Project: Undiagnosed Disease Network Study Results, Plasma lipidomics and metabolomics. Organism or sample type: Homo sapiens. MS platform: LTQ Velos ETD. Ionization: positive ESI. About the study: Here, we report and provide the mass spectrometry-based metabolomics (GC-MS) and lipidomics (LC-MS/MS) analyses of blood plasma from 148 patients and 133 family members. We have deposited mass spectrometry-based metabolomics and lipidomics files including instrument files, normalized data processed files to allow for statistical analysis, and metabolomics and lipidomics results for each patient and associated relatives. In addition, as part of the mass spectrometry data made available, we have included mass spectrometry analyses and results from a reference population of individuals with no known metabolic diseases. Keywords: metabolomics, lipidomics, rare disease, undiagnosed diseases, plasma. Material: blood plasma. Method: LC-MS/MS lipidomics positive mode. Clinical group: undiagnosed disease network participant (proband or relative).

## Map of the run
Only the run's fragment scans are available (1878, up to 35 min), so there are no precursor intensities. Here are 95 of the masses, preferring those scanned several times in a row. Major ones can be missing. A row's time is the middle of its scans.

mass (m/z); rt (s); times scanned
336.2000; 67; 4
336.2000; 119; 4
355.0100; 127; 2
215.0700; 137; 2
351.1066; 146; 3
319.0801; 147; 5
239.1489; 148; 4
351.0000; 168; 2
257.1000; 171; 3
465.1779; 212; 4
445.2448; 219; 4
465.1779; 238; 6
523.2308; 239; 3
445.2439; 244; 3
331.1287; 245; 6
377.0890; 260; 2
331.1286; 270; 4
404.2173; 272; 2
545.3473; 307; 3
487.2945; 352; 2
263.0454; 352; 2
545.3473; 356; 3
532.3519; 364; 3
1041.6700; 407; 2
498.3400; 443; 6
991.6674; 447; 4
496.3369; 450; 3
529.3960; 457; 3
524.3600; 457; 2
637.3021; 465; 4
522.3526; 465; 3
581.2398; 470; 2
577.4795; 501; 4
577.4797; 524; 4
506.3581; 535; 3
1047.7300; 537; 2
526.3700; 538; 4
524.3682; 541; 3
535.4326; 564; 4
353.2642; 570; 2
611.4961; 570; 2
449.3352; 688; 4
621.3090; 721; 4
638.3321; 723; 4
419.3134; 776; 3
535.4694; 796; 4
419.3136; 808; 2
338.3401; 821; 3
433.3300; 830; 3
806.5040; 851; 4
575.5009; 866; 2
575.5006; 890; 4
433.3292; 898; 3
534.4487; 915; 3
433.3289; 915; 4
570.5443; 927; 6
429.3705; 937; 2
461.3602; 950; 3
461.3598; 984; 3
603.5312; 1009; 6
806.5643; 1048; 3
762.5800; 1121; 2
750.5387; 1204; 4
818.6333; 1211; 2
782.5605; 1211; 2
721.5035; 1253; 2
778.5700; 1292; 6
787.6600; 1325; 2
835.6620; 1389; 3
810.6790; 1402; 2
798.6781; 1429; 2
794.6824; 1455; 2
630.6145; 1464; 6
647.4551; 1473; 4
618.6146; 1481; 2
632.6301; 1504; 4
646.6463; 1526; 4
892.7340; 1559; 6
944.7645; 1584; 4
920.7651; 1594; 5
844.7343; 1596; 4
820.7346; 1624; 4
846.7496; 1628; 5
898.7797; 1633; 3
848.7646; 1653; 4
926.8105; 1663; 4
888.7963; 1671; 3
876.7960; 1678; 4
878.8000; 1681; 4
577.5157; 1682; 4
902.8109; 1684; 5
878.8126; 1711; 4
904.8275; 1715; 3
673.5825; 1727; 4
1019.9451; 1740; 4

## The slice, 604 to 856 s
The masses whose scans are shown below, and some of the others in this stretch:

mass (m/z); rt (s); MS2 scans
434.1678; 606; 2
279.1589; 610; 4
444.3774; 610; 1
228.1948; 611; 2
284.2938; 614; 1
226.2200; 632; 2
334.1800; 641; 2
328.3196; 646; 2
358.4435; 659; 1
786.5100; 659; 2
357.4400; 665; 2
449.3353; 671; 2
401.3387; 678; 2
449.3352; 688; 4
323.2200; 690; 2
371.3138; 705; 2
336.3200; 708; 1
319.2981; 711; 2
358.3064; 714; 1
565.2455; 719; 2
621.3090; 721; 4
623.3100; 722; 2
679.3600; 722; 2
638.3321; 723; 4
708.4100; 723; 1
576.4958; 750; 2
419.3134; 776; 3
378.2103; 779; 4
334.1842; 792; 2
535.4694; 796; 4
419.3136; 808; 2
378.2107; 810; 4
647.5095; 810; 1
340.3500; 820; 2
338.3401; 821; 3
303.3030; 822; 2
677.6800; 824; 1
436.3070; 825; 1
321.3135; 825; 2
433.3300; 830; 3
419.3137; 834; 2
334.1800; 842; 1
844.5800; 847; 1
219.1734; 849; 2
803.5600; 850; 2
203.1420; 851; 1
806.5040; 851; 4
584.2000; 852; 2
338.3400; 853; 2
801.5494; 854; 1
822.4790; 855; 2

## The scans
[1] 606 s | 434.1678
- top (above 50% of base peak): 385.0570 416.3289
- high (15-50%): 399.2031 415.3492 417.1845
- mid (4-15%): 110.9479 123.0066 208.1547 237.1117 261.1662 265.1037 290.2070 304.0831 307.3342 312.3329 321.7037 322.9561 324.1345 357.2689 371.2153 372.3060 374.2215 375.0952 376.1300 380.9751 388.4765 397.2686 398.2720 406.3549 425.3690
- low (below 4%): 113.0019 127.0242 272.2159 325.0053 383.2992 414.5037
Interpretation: Ion formula probably C22H26F2N3O2S+. This scan alone may not settle the call. Some main peaks are unassigned, so the spectrum may be mixed.

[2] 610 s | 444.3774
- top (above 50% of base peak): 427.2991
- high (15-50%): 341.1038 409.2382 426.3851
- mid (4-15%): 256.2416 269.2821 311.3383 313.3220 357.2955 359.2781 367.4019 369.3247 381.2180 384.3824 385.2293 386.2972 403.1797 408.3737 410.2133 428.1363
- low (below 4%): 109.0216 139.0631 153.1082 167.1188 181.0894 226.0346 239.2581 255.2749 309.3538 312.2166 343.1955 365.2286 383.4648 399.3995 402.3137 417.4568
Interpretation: Reads as siloxane background ion. This scan alone may not settle the call. Estimated probability 0.93.

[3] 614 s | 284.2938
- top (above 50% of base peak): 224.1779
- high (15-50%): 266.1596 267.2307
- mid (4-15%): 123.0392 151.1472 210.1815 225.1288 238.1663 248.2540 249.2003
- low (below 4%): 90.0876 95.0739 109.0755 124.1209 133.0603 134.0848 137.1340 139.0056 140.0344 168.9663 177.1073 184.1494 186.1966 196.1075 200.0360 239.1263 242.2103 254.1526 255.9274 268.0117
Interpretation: Ion formula probably C18H38NO+. This scan alone may not settle the call.

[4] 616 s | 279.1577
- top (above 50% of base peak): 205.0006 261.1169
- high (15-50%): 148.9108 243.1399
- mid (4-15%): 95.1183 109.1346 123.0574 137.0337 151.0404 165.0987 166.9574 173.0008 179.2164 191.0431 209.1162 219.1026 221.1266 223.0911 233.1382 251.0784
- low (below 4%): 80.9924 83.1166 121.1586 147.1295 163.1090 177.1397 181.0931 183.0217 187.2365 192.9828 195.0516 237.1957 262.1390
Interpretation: The ion is C16H23O4+. This scan alone may not settle the call. Some main peaks are unassigned, so the spectrum may be mixed.

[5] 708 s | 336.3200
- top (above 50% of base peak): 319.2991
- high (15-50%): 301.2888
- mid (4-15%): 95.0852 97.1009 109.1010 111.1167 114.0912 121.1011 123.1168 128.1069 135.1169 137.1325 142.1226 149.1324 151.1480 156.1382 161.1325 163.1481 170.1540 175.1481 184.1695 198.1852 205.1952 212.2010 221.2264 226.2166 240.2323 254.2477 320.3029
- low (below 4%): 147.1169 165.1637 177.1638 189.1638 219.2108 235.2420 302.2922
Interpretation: Small ions: 135.1169 C10H15+, 128.1069 C7H14NO+, 123.1168 C9H15+, 121.1011 C9H13+, 114.0912 C6H12NO+, 109.1010 C8H13+, 97.1009 C7H13+, 95.0852 C7H11+. Formula: undetermined. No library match.

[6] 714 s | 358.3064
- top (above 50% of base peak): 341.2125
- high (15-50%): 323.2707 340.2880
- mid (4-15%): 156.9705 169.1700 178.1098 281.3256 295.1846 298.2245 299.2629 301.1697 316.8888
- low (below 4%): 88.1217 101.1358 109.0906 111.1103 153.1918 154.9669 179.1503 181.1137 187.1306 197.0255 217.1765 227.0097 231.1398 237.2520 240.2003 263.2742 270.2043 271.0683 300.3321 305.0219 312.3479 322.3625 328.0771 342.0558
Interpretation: The ion is C22H41NNaO+. This ion alone may not settle the call. Some main peaks are unassigned, so the spectrum may be mixed.

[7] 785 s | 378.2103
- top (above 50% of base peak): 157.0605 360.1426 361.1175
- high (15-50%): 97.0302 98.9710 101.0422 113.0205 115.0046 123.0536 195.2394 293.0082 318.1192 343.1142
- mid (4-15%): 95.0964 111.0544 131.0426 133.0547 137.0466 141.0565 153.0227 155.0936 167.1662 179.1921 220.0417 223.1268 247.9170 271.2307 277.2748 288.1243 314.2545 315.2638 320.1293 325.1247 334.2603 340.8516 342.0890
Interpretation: Small ions: 157.0605 C6H9N2O3+, 111.0544 C5H7N2O+. Formula: undetermined. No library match.

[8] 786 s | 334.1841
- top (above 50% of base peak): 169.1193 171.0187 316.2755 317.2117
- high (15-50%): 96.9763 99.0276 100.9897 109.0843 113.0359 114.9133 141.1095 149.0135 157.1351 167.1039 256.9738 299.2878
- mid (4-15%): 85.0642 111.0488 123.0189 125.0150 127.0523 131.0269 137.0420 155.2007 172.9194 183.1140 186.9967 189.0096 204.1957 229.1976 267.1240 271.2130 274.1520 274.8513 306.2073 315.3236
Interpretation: Small ions: 123.0189 C5H3N2O2+, 85.0642 C5H9O+. Formula: undetermined. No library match.

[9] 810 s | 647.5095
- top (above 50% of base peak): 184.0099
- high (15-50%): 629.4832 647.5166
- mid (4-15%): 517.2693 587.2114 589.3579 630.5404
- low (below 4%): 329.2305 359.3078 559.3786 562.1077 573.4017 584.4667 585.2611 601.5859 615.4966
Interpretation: Ion formula probably C35H72N2O6P+. This scan alone may not settle the call.

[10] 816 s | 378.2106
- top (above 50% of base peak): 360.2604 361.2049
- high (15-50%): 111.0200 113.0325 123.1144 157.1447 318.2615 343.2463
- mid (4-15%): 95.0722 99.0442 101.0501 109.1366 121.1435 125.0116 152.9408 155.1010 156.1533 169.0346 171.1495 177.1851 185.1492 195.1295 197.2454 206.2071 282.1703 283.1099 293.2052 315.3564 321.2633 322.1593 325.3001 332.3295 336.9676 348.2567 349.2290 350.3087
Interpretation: Ion formula probably C17H32NO8+. This scan alone may not settle the call.

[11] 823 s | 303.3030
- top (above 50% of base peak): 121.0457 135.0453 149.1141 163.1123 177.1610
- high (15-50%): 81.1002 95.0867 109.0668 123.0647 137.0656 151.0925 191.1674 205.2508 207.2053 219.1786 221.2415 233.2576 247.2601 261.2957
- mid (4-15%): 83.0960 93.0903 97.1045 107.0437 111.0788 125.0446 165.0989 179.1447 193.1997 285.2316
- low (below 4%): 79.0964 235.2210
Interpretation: The ion is C22H39+. This scan alone may not settle the call. Some main peaks are unassigned, so the spectrum may be mixed.

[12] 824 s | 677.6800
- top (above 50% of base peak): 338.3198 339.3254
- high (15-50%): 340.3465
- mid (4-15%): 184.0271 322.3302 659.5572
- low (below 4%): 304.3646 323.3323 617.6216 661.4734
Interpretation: Ion formula probably C44H87N2O2+. What was isolated is the M+2 isotope of that ion.

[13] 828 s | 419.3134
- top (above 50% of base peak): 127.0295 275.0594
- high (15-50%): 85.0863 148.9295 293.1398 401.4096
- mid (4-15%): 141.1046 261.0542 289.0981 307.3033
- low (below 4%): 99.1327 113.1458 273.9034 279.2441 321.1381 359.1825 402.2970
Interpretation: The ion is C26H43O4+. This scan alone may not settle the call. Some main peaks are unassigned, so the spectrum may be mixed.

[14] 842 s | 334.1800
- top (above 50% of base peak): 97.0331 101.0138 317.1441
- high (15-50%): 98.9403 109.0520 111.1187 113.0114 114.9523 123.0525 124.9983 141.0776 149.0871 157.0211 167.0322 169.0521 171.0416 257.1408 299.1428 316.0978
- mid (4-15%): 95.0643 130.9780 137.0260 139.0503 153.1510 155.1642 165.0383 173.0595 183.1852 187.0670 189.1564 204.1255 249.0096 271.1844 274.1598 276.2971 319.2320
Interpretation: Neutral losses: H2O + NH3 to 299.1428, C2H4O2 to 274.1598. Formula: undetermined. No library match.

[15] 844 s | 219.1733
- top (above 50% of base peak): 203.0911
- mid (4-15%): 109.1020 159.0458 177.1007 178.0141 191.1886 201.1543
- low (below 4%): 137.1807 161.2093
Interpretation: Ion formula probably C15H23O+. This scan alone may not settle the call. Some main peaks are unassigned, so the spectrum may be mixed.

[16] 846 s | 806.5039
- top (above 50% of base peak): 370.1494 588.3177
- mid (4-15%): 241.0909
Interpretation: C48H69N3NaO6+; most likely C48H69N3O6 as [M+Na]+. No structure assigned. This scan alone may not settle the call. Estimated probability 0.75.
Peak formulas, by exact mass: 370.1494 = C18H23N2NaO5+•; 588.3177 = C36H43N3NaO3+

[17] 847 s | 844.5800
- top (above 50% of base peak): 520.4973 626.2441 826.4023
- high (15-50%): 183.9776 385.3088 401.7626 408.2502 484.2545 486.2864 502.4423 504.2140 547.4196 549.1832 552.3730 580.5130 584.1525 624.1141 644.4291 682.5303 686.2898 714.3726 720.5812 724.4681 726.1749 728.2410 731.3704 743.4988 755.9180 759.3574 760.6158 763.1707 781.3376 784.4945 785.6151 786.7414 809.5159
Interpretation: Ion formula probably C49H83NO8P+. This scan alone may not settle the call.

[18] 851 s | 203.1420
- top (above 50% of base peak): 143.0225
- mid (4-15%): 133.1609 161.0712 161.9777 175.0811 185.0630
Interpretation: Ion formula probably C14H19O+. May be an in-source fragment. Some main peaks are unassigned, so the spectrum may be mixed.

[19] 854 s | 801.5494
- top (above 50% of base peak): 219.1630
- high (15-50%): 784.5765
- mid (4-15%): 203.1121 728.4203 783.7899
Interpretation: Elutes with scan 16, and the two masses fit one molecule, C48H69N3O6, as [M+Na]+ there and [M+NH4]+ here. So this ion is probably C48H73N4O6+.

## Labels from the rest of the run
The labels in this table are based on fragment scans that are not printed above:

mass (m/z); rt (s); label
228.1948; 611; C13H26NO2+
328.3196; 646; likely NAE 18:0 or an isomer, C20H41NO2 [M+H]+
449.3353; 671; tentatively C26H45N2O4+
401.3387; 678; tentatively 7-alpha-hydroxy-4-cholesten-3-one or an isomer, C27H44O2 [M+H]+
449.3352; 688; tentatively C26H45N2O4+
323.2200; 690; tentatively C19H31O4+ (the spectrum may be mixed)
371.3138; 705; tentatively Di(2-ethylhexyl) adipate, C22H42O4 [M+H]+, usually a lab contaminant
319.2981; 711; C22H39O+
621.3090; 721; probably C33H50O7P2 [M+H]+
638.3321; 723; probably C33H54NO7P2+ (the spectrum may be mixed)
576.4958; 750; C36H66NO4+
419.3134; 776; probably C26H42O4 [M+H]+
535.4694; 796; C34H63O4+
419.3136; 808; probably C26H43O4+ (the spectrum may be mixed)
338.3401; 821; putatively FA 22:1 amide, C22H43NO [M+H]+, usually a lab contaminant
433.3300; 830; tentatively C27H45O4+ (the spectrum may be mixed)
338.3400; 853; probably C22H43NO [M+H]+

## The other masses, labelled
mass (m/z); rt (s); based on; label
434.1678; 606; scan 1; tentatively C22H26F2N3O2S+ (the spectrum may be mixed)
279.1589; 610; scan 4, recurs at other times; probably C16H23O4+ (the spectrum may be mixed) (perhaps background, or a peak's tail)
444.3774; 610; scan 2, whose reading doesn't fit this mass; unknown
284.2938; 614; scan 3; tentatively C18H38NO+
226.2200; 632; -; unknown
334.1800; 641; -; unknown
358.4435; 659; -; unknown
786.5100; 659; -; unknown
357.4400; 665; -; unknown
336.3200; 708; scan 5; unknown
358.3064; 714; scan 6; probably C22H41NNaO+ (the spectrum may be mixed)
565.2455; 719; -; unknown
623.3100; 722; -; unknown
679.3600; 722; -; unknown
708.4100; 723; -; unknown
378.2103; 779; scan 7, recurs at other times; unknown (perhaps background, or a peak's tail)
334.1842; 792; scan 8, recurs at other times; unknown (perhaps background, or a peak's tail)
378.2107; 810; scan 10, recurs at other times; tentatively C17H32NO8+ (perhaps background, or a peak's tail)
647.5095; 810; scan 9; tentatively C35H72N2O6P+
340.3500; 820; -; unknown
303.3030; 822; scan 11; probably C22H39+ (the spectrum may be mixed)
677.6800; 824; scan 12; perhaps an isotope peak of C44H87N2O2+
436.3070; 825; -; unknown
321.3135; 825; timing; probably [M+H-NH3]+ of the molecule that gives 338.3401 (putatively FA 22:1 amide), usually a lab contaminant
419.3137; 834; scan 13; probably C26H43O4+ (the spectrum may be mixed)
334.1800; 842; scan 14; unknown
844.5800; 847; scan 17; tentatively C49H83NO8P+
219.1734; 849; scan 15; tentatively C15H23O+ (the spectrum may be mixed)
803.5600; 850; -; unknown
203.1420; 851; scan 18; tentatively C14H19O+ (the spectrum may be mixed)
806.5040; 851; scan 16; probably C48H69N3O6 [M+Na]+
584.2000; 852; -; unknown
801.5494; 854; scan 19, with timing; probably [M+NH4]+ of the molecule that gives 806.5040 (C48H69N3O6)
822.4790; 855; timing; probably [M+K]+ of the molecule that gives 806.5040 (C48H69N3O6)

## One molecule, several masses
- At 821 s, 2 masses probably come from one molecule, putatively FA 22:1 amide (C22H43NO), usually a lab contaminant: 338.3401 [M+H]+ and 321.3135 [M+H-NH3]+.
- At 851 s, 3 masses probably come from one molecule, C48H69N3O6: 806.5040 [M+Na]+, 801.5494 [M+NH4]+ and 822.4790 [M+K]+.